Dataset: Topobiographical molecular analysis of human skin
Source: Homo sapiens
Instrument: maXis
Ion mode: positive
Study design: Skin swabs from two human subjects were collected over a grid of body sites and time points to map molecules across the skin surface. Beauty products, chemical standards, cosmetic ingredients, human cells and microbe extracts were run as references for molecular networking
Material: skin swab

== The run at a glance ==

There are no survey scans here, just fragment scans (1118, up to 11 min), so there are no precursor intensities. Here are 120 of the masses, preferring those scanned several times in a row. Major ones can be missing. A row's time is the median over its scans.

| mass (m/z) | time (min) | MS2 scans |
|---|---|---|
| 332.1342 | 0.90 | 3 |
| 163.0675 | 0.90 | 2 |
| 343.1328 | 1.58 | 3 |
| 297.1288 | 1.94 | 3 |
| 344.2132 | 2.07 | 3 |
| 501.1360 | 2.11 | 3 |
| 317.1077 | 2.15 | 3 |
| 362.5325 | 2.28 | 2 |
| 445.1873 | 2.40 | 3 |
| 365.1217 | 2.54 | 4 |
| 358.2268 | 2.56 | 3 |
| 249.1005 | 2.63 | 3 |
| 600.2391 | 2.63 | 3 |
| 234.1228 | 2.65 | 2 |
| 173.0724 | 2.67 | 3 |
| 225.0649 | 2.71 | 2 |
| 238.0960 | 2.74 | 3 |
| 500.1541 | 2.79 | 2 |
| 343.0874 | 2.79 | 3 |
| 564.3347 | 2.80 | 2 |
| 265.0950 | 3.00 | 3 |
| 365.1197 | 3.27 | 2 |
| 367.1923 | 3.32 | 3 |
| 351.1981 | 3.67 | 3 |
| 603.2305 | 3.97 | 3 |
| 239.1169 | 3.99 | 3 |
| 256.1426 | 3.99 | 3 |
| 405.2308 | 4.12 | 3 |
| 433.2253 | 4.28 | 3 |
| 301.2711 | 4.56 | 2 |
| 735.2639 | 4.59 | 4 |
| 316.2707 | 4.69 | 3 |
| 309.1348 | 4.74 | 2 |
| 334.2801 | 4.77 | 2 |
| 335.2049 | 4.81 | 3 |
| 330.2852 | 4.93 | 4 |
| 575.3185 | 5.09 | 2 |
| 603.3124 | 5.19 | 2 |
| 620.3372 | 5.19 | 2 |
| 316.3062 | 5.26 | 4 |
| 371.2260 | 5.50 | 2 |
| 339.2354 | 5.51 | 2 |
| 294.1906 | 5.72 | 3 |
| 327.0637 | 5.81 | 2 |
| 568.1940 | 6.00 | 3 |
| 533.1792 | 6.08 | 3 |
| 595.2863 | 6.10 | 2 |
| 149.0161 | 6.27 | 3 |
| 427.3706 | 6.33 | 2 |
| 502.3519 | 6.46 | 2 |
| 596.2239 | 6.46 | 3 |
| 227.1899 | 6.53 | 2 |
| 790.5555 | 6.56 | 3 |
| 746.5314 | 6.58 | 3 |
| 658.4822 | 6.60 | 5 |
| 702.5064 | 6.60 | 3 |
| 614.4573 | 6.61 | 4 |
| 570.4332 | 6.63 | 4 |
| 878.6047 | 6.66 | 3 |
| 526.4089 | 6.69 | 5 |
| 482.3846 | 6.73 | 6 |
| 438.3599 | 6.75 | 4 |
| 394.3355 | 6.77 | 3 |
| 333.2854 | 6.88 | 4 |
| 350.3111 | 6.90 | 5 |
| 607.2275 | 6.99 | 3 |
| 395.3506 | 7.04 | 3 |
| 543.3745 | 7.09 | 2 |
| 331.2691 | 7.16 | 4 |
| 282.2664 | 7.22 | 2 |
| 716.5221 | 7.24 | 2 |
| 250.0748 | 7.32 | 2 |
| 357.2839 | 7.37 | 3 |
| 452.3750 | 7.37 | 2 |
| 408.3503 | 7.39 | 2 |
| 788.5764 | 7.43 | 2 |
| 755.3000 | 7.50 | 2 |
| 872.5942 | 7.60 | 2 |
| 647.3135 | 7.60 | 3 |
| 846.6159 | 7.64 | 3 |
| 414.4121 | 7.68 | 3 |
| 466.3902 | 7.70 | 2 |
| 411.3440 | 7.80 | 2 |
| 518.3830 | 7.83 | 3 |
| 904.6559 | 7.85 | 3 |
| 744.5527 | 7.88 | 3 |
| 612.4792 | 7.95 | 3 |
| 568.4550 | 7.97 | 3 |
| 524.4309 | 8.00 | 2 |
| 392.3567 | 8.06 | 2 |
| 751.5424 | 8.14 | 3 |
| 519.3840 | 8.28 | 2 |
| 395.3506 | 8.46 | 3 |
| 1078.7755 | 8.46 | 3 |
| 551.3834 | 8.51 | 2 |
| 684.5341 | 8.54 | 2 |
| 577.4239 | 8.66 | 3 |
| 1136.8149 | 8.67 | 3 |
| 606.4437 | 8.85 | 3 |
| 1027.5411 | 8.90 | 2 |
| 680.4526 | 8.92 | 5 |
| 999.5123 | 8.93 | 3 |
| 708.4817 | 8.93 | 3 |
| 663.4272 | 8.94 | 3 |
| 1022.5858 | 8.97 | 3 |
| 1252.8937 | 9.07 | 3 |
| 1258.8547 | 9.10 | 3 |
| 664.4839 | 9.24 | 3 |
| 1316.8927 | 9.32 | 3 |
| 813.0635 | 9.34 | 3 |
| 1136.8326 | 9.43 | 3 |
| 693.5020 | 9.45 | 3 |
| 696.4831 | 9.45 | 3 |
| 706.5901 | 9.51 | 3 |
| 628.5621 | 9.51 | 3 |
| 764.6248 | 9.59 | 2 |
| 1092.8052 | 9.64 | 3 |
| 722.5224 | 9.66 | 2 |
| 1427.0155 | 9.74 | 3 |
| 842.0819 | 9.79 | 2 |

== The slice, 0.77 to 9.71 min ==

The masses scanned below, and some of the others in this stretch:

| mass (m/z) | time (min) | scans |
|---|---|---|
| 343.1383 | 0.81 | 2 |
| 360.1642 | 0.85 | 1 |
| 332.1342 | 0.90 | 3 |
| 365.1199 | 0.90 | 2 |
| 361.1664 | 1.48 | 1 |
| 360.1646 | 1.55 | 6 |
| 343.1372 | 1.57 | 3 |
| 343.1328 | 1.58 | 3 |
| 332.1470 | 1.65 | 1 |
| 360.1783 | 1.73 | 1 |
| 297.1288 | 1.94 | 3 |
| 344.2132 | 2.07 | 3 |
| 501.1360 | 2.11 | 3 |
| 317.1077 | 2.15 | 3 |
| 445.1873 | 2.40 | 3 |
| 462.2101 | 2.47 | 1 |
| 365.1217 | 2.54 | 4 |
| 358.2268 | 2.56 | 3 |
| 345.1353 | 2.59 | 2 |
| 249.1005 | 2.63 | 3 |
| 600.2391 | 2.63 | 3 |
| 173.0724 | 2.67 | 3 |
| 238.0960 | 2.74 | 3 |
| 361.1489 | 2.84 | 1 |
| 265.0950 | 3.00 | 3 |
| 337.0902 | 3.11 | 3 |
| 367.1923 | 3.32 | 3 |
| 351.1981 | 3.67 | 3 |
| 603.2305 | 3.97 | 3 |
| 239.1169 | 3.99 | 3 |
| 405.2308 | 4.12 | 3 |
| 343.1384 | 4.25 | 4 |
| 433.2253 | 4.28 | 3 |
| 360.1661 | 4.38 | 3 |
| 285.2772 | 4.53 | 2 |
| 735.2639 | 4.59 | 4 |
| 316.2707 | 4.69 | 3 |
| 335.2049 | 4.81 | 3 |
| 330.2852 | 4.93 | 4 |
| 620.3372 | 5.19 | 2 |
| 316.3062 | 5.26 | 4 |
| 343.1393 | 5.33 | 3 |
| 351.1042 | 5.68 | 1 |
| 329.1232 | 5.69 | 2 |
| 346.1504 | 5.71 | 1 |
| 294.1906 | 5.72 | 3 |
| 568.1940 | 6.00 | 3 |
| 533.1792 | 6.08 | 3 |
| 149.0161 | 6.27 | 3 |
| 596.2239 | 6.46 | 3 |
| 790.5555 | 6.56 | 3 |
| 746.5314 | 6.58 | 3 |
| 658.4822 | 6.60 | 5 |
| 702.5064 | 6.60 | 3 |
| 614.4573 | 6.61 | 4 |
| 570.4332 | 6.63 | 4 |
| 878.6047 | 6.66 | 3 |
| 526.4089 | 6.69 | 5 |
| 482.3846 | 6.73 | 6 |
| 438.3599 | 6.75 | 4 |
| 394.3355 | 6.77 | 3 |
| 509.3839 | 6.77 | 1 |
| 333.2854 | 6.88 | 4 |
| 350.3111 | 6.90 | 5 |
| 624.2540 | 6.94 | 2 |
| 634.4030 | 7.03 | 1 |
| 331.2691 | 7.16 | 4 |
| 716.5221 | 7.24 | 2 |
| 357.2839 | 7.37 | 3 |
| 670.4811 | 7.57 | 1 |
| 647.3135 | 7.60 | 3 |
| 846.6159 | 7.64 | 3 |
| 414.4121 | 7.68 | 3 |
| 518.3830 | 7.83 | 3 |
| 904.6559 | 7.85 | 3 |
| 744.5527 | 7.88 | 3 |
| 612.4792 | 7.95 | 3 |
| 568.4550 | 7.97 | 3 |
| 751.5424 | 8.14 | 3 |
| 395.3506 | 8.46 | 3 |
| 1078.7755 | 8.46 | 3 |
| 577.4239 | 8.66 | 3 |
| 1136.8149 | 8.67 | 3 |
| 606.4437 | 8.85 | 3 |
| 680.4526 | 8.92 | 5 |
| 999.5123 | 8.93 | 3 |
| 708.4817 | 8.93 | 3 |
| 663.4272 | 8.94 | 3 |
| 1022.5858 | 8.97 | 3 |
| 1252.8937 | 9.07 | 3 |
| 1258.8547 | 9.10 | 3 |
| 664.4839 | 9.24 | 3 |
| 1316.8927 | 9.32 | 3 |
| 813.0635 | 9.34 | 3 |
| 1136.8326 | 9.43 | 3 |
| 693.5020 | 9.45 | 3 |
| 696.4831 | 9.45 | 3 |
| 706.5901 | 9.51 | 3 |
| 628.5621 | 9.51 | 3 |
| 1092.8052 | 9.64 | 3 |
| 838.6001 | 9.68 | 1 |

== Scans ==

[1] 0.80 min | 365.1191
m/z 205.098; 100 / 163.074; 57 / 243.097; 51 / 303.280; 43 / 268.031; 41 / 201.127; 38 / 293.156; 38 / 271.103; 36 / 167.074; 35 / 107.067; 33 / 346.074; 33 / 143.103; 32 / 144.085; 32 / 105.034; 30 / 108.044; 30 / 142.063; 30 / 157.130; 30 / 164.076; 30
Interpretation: Tentative composition C16H22NaO8+. Another ion of the same compound would help confirm this.

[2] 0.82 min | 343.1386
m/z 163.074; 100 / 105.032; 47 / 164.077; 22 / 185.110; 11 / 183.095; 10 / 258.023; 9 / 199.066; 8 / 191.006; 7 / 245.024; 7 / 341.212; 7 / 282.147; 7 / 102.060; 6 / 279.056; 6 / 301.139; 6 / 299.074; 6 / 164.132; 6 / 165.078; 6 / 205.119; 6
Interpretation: Tentative composition C16H23O8+. Another ion of the same compound would help confirm this. (p = 0.64).
Peak assignments:
  m/z 299.074 C13H15O8+ loss of C3H8
  m/z 205.119 C13H17O2+
  m/z 163.074 C10H11O2+
  m/z 105.032 C7H5O+

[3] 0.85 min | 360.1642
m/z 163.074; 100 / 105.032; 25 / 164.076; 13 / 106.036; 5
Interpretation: Ion C16H26NO8+, likely [M+NH4]+ of C16H22O8; structure open. This scan alone may not settle the call. (p = 0.75).
Peak assignments:
  m/z 163.074 C10H11O2+
  m/z 105.032 C7H5O+

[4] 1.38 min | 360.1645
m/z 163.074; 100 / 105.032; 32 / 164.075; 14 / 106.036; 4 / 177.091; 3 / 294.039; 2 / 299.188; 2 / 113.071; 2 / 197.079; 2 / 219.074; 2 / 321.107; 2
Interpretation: Tentative composition C16H26NO8+. This scan alone may not settle the call. (p = 0.74).
Peak assignments:
  m/z 163.074 C10H11O2+
  m/z 105.032 C7H5O+

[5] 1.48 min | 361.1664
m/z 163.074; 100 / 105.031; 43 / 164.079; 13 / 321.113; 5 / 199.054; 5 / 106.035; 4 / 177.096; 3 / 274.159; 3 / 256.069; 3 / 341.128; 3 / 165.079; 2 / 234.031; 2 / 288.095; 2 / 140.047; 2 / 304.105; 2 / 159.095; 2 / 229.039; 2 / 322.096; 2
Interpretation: Tentative composition C20H25O6+. Another ion of the same compound would help confirm this. (p = 0.55).
Peak assignments:
  m/z 163.074 C10H11O2+
  m/z 105.031 C7H5O+

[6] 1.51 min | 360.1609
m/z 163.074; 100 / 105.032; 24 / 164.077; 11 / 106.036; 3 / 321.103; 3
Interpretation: Tentative composition C16H26NO8+. This scan alone may not settle the call. (p = 0.69).
Peak assignments:
  m/z 163.074 C10H11O2+
  m/z 105.032 C7H5O+

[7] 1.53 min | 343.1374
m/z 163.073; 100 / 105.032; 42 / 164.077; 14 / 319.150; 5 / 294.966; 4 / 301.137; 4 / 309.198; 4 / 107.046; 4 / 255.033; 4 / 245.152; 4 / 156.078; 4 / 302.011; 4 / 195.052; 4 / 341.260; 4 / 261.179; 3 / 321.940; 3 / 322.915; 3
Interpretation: Tentative composition C16H23O8+. Another ion of the same compound would help confirm this. (p = 0.74).
Peak assignments:
  m/z 163.073 C10H11O2+
  m/z 105.032 C7H5O+

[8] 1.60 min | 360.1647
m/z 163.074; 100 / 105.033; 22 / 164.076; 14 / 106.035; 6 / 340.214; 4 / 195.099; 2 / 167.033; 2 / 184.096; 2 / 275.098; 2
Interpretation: Ion C16H26NO8+, likely [M+NH4]+ of C16H22O8; structure open. This scan alone may not settle the call. (p = 0.77).
Peak assignments:
  m/z 163.074 C10H11O2+
  m/z 105.033 C7H5O+

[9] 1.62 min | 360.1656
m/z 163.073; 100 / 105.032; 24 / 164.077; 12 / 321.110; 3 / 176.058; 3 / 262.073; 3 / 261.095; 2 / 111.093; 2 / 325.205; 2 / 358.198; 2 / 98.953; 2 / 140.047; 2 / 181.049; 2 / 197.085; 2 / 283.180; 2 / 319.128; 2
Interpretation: Ion C16H26NO8+, likely [M+NH4]+ of C16H22O8; structure open. This scan alone may not settle the call. (p = 0.73).
Peak assignments:
  m/z 163.073 C10H11O2+
  m/z 105.032 C7H5O+

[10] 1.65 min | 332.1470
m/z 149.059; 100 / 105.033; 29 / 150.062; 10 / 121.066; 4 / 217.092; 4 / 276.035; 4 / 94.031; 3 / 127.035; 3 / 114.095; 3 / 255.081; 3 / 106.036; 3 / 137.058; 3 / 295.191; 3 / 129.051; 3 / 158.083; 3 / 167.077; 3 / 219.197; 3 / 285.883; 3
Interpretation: [M+NH4]+ of C18H18O5; a weak lead is Diethylene glycol dibenzoate, O=C(OCCOCCOC(=O)c1ccccc1)c1ccccc1 or something close to it. (p = 0.54).
Structure candidates for C18H18O5 [M+NH4]+, most likely first:
  Diethylene glycol dibenzoate, O=C(OCCOCCOC(=O)c1ccccc1)c1ccccc1 (0.45)
  none of these (0.55)
Peak assignments:
  m/z 149.059 C9H9O2+
  m/z 105.033 C7H5O+

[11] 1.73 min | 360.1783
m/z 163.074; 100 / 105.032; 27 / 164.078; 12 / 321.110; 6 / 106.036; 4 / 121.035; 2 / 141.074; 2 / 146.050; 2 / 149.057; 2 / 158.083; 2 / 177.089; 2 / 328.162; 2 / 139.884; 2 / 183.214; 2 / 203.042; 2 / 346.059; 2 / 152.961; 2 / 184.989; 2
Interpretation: [M+NH4]+ of C20H22O5; a weak lead is Di(propylene glycol) dibenzoate, CC(COCC(C)OC(=O)c1ccccc1)OC(=O)c1ccccc1 or something close to it. This scan alone may not settle the call. (p = 0.58).
Structure candidates for C20H22O5 [M+NH4]+, most likely first:
  Di(propylene glycol) dibenzoate, CC(COCC(C)OC(=O)c1ccccc1)OC(=O)c1ccccc1 (0.23)
  2-(2-benzoyloxypropoxy)propyl benzoate, CC(COC(=O)c1ccccc1)OCC(C)OC(=O)c1ccccc1 (0.08)
  2-(1-benzoyloxypropan-2-yloxy)propyl benzoate, CC(COC(=O)c1ccccc1)OC(C)COC(=O)c1ccccc1 (0.07)
  3-(3-benzoyloxypropoxy)propyl benzoate, O=C(OCCCOCCCOC(=O)c1ccccc1)c1ccccc1 (0.06)
  none of these (0.56)
Peak assignments:
  m/z 163.074 C10H11O2+
  m/z 105.032 C7H5O+

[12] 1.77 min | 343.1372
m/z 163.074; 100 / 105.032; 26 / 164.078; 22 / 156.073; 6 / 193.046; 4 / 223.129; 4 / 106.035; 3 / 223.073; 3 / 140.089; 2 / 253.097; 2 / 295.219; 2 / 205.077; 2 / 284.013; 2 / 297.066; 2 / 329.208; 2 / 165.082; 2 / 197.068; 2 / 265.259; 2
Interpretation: Tentative composition C16H23O8+. Another ion of the same compound would help confirm this. (p = 0.56).
Peak assignments:
  m/z 163.074 C10H11O2+
  m/z 105.032 C7H5O+

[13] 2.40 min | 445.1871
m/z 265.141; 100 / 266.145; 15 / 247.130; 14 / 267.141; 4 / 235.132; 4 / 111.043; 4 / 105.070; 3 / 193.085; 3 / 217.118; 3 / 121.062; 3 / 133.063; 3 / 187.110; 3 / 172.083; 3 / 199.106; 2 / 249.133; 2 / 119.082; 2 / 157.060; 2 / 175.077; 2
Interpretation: Tentative composition C22H30NaO8+. This scan alone may not settle the call. (p = 0.56).
Peak assignments:
  m/z 267.141 C11H23O7+

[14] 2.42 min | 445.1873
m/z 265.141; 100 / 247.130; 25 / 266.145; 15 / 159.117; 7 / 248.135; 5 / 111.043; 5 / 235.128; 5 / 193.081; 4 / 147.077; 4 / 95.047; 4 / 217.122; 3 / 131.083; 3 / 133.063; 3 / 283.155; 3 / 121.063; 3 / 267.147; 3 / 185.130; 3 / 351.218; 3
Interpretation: Tentative composition C22H30NaO8+. This scan alone may not settle the call. (p = 0.57).
Peak assignments:
  m/z 235.128 C12H20NaO3+
  m/z 159.117 C12H15+

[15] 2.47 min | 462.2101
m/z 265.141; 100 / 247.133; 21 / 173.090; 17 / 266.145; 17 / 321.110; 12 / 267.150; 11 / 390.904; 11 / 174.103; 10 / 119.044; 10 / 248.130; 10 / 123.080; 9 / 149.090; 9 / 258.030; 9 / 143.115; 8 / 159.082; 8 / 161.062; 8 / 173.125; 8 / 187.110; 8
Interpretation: Tentative composition C22H33NNaO8+. Another ion of the same compound would help confirm this. (p = 0.64).
Peak assignments:
  m/z 321.110 C20H17O4+
  m/z 247.133 C15H19O3+
  m/z 123.080 C8H11O+
  m/z 119.044 C6H8NaO+

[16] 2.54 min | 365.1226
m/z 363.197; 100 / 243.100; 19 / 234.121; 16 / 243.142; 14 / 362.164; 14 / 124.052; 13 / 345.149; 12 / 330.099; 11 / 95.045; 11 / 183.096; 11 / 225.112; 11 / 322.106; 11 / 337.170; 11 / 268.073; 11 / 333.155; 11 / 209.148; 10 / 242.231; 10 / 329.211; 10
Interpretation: Tentative composition C18H21O8+. Another ion of the same compound would help confirm this.

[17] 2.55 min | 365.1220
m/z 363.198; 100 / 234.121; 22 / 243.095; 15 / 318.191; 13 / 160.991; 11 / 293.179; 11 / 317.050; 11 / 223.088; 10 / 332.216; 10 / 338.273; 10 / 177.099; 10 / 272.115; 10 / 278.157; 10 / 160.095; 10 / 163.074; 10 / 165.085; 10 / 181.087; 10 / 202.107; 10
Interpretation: Tentative composition C18H21O8+. Another ion of the same compound would help confirm this.

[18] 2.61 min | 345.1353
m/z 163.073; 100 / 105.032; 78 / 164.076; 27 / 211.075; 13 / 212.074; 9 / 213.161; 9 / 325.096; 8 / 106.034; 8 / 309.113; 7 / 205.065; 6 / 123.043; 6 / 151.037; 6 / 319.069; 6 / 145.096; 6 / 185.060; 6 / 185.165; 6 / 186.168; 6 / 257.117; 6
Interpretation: Tentative composition C19H21O6+. This scan alone may not settle the call. (p = 0.77).
Peak assignments:
  m/z 309.113 C19H17O4+ loss of 2 H2O
  m/z 257.117 C16H17O3+ loss of C3H4O3
  m/z 213.161 C16H21+
  m/z 211.075 C14H11O2+
  m/z 185.060 C12H9O2+
  m/z 163.073 C10H11O2+
  m/z 151.037 C8H7O3+
  m/z 123.043 C7H7O2+
  m/z 105.032 C7H5O+

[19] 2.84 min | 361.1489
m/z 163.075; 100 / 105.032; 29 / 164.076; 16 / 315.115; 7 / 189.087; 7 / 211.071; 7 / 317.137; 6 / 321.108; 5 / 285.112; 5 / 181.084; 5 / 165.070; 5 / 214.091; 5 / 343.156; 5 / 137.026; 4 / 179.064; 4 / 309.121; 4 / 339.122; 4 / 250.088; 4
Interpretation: Tentative composition C17H21N4O5+. Another ion of the same compound would help confirm this. (p = 0.56).
Peak assignments:
  m/z 211.071 C9H11N2O4+
  m/z 189.087 C7H13N2O4+
  m/z 181.084 C10H13O3+
  m/z 165.070 C13H9+
  m/z 163.075 C10H11O2+

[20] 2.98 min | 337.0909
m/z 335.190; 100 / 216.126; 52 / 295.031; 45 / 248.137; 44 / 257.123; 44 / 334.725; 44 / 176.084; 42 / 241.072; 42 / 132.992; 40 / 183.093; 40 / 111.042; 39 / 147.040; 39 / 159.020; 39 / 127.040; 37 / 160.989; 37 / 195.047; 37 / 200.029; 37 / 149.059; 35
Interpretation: Tentative composition C16H17O8+. Another ion of the same compound would help confirm this.

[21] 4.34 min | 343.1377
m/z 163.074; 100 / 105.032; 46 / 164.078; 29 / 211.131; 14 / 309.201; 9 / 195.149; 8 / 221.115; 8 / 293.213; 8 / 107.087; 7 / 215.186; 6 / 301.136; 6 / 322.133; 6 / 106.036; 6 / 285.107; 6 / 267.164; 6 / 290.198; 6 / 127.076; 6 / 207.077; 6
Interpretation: Tentative composition C16H23O8+. Another ion of the same compound would help confirm this. (p = 0.70).
Peak assignments:
  m/z 221.115 C13H17O3+
  m/z 211.131 C12H19O3+
  m/z 207.077 C15H11O+
  m/z 163.074 C10H11O2+
  m/z 127.076 C7H11O2+
  m/z 105.032 C7H5O+

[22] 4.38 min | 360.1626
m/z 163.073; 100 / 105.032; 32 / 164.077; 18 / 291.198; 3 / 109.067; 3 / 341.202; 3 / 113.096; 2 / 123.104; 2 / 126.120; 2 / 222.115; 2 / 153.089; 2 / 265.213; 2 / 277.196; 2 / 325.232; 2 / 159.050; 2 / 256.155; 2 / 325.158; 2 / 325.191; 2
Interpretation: Ion C16H26NO8+, likely [M+NH4]+ of C16H22O8; structure open. This scan alone may not settle the call. (p = 0.76).
Peak assignments:
  m/z 163.073 C10H11O2+
  m/z 105.032 C7H5O+

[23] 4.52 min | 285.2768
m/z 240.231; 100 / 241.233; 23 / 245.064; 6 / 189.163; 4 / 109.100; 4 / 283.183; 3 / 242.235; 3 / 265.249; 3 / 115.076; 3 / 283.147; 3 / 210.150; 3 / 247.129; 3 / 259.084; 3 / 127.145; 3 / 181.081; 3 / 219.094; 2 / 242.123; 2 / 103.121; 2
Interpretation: Tentative composition C18H37O2+. This scan alone may not settle the call.

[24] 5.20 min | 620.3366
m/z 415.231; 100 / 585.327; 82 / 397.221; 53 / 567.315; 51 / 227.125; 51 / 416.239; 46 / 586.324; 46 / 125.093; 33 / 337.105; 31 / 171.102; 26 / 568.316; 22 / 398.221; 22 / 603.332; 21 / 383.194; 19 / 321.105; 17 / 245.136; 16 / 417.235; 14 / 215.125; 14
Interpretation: Tentative composition C30H51O13+. The selected precursor is its M+1 isotope peak. (p = 0.54)

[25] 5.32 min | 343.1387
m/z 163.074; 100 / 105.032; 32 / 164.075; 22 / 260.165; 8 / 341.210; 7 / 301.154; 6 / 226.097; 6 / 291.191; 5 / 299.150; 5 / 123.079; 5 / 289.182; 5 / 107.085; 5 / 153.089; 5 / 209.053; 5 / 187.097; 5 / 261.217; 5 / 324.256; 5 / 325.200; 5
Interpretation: Tentative composition C16H23O8+. Another ion of the same compound would help confirm this. (p = 0.73).
Peak assignments:
  m/z 299.150 C15H23O6+ loss of CO2
  m/z 187.097 C9H15O4+
  m/z 163.074 C10H11O2+
  m/z 153.089 C9H13O2+
  m/z 123.079 C8H11O+
  m/z 107.085 C8H11+
  m/z 105.032 C7H5O+

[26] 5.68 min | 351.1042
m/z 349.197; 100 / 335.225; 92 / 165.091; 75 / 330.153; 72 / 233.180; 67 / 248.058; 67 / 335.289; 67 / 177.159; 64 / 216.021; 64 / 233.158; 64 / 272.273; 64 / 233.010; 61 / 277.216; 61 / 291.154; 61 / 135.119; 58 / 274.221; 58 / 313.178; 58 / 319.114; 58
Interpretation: Tentative composition C16H16N4NaO4+. Another ion of the same compound would help confirm this.

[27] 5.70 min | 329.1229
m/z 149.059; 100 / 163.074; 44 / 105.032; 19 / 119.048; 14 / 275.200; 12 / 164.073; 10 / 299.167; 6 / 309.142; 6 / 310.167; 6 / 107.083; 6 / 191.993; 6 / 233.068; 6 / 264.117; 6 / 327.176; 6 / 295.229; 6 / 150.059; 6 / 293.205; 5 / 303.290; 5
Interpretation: Tentative composition C16H17N4O4+. This scan alone may not settle the call. (p = 0.71).
Peak assignments:
  m/z 163.074 C10H11O2+
  m/z 149.059 C9H9O2+
  m/z 119.048 C8H7O+
  m/z 107.083 C8H11+
  m/z 105.032 C7H5O+

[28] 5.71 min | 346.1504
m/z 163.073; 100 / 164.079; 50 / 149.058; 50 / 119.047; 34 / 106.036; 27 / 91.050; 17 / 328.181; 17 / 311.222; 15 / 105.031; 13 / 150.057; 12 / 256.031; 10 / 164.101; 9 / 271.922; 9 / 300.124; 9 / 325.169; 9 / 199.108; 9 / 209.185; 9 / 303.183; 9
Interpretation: Tentative composition C16H20N5O4+. Another ion of the same compound would help confirm this. (p = 0.72).
Peak assignments:
  m/z 199.108 C9H15N2O3+
  m/z 164.101 C5H14N3O3+
  m/z 91.050 C2H7N2O2+

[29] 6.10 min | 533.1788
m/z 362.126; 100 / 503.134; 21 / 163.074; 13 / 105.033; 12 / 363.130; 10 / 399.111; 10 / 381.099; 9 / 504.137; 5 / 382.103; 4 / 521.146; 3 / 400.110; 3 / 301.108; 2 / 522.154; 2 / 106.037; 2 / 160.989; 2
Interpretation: Tentative composition C30H29O9+. Another ion of the same compound would help confirm this. (p = 0.68).
Peak assignments:
  m/z 503.134 C28H23O9+ loss of C2H6
  m/z 381.099 C21H17O7+
  m/z 163.074 C10H11O2+
  m/z 105.033 C7H5O+

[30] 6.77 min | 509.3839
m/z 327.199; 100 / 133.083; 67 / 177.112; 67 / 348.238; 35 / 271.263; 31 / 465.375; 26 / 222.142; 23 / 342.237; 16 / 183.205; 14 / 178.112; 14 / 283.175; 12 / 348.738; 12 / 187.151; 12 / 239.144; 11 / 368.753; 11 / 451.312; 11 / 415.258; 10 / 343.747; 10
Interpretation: Tentative composition C30H53O6+. This scan alone may not settle the call. Much of the strong signal is not assigned to this ion.

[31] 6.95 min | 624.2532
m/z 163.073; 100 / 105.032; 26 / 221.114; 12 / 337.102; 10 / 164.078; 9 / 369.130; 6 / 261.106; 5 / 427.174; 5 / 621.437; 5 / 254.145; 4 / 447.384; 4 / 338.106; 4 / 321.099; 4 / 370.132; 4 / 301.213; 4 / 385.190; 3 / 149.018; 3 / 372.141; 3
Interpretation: Tentative composition C26H42NO16+. This scan alone may not settle the call. (p = 0.77).
Peak assignments:
  m/z 337.102 C20H17O5+
  m/z 221.114 C13H17O3+
  m/z 163.073 C10H11O2+
  m/z 105.032 C7H5O+

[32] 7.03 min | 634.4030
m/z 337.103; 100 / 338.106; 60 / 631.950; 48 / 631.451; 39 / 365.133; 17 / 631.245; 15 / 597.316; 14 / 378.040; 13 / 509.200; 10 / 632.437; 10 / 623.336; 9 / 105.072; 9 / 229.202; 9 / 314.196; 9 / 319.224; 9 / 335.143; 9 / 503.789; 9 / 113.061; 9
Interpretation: Tentative composition C32H61NO9P+. This scan alone may not settle the call.

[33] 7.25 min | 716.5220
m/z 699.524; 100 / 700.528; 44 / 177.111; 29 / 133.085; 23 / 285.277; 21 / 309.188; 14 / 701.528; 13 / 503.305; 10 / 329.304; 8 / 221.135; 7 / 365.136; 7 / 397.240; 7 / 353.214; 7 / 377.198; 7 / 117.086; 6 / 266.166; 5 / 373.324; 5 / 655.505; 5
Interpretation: Tentative composition C35H74NO13+.

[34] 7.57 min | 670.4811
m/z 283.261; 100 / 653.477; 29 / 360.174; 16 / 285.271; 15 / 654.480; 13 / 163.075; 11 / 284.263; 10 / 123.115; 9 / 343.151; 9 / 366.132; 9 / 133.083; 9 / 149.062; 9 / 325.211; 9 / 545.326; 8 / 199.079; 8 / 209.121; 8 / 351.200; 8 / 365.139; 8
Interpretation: Tentative composition C37H69NO7P+. (p = 0.58).
Peak assignments:
  m/z 283.261 C18H35O2+
  m/z 163.075 C10H11O2+
  m/z 123.115 C9H15+

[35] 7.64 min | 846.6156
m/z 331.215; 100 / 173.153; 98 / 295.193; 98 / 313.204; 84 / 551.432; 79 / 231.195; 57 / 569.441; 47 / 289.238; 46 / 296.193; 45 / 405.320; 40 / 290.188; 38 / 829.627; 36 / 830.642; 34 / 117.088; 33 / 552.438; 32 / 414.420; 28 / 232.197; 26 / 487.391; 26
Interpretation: Tentative composition C46H89NO10P+. This scan alone may not settle the call. (p = 0.70).
Peak assignments:
  m/z 569.441 C33H61O7+
  m/z 551.432 C33H59O6+
  m/z 405.320 C22H45O6+
  m/z 231.195 C13H27O3+
  m/z 173.153 C10H21O2+

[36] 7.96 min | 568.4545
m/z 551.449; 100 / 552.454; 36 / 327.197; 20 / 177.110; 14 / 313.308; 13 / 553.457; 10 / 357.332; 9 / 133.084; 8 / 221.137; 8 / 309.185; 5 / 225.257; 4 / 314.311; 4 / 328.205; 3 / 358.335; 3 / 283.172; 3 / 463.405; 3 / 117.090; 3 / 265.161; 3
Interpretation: Tentative composition C33H62NO6+. This spectrum alone may not be enough to confirm it. (p = 0.61).
Peak assignments:
  m/z 357.332 C22H45O3+
  m/z 313.308 C20H41O2+
  m/z 309.185 C21H25O2+
  m/z 225.257 C16H33+

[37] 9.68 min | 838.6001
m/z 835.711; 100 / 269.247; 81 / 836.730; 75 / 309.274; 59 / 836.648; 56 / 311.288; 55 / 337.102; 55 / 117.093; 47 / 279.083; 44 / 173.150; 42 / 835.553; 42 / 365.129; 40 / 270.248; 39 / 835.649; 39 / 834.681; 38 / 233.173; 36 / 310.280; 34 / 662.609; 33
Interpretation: Tentative composition C45H85NNaO11+. Another ion of the same compound would help confirm this.

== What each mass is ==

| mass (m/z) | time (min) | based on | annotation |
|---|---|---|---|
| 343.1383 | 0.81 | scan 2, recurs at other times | tentatively C16H23O8+ (perhaps background, or a peak's tail) |
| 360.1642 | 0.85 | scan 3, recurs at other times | probably C16H22O8 [M+NH4]+ (perhaps background, or a peak's tail) |
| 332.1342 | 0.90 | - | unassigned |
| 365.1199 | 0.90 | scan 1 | tentatively C16H22NaO8+ |
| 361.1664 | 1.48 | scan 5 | tentatively C20H25O6+ |
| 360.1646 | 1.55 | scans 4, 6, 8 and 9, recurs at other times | probably C16H22O8 [M+NH4]+ (perhaps background, or a peak's tail) |
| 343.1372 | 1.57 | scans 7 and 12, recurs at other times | tentatively C16H23O8+ (perhaps background, or a peak's tail) |
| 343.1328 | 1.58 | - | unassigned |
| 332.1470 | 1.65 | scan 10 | tentatively Diethylene glycol dibenzoate or an isomer, C18H18O5 [M+NH4]+, usually a lab contaminant |
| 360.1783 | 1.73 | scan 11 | tentatively Di(propylene glycol) dibenzoate or an isomer, C20H22O5 [M+NH4]+, usually a lab contaminant |
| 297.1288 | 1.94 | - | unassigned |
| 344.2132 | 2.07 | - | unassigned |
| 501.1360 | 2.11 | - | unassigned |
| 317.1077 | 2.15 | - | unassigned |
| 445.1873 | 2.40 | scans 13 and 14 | tentatively C22H30NaO8+ |
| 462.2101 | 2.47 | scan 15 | tentatively C22H33NNaO8+ |
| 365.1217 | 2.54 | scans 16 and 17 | tentatively C18H21O8+ |
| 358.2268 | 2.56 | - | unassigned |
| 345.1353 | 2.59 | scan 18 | tentatively C19H21O6+ |
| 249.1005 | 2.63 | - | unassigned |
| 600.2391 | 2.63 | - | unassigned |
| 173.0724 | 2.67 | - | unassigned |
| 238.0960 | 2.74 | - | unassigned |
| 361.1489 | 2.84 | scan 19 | tentatively C17H21N4O5+ |
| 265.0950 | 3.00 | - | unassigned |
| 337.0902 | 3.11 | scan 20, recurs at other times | tentatively C16H17O8+ (perhaps background, or a peak's tail) |
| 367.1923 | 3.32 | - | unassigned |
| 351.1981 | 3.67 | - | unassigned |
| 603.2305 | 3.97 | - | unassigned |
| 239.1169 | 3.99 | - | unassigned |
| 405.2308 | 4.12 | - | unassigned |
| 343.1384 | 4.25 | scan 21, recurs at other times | tentatively C16H23O8+ (perhaps background, or a peak's tail) |
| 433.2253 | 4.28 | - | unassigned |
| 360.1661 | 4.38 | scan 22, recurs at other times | probably C16H22O8 [M+NH4]+ (perhaps background, or a peak's tail) |
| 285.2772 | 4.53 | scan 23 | tentatively C18H37O2+ |
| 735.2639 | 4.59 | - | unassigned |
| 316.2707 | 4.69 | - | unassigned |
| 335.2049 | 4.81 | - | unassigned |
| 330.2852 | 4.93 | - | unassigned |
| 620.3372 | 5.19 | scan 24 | perhaps an isotope peak of C30H51O13+ |
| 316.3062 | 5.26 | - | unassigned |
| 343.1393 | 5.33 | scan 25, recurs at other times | tentatively C16H23O8+ (perhaps background, or a peak's tail) |
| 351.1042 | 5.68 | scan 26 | tentatively C16H16N4NaO4+ |
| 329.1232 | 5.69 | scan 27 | tentatively C16H17N4O4+ |
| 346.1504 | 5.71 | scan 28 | tentatively C16H20N5O4+ |
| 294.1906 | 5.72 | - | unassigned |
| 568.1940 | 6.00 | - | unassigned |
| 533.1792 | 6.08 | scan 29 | tentatively C30H29O9+ |
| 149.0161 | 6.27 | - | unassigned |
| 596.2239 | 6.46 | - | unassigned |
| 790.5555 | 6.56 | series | probably an ethoxylated polymer, in a series 44.026 Da apart in neutral mass |
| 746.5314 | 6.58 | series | probably an ethoxylated polymer, in a series 44.026 Da apart in neutral mass |
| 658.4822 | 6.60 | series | probably an ethoxylated polymer, in a series 44.026 Da apart in neutral mass |
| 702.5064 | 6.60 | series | probably an ethoxylated polymer, in a series 44.026 Da apart in neutral mass |
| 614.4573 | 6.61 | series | probably an ethoxylated polymer, in a series 44.026 Da apart in neutral mass |
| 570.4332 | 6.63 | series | probably an ethoxylated polymer, in a series 44.026 Da apart in neutral mass |
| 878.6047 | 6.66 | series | probably an ethoxylated polymer, in a series 44.026 Da apart in neutral mass |
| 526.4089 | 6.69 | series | probably an ethoxylated polymer, in a series 44.026 Da apart in neutral mass |
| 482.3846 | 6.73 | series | probably an ethoxylated polymer, in a series 44.026 Da apart in neutral mass |
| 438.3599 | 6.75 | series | probably an ethoxylated polymer, in a series 44.026 Da apart in neutral mass |
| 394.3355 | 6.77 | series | probably an ethoxylated polymer, in a series 44.026 Da apart in neutral mass |
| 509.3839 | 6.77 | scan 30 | tentatively C30H53O6+ (the spectrum may be mixed) |
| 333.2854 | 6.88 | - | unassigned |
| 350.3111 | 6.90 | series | probably an ethoxylated polymer, in a series 44.026 Da apart in neutral mass |
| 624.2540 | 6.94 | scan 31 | tentatively C26H42NO16+ |
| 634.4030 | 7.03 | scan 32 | tentatively C32H61NO9P+ |
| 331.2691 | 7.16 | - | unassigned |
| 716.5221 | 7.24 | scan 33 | tentatively C35H74NO13+ |
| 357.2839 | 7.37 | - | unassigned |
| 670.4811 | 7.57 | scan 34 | tentatively C37H69NO7P+ |
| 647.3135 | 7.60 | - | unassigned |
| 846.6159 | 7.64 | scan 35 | tentatively C46H89NO10P+ |
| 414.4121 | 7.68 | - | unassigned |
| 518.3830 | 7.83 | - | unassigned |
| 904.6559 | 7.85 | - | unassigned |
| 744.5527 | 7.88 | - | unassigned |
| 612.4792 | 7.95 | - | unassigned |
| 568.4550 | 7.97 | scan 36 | tentatively C33H62NO6+ |
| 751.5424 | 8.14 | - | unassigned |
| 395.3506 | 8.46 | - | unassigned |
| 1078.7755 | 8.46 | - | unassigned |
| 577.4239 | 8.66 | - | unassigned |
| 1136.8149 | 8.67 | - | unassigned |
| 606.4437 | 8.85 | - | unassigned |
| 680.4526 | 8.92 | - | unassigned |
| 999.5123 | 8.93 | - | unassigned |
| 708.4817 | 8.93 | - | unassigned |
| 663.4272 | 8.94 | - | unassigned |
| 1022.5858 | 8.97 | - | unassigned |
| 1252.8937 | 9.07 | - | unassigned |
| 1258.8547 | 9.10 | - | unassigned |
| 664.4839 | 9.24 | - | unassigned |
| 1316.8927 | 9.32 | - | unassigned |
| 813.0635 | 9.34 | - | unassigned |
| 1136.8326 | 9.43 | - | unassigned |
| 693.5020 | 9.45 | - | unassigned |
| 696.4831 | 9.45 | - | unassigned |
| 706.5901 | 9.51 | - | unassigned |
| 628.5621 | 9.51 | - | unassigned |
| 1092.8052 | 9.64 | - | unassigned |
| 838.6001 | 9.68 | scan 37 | tentatively C45H85NNaO11+ |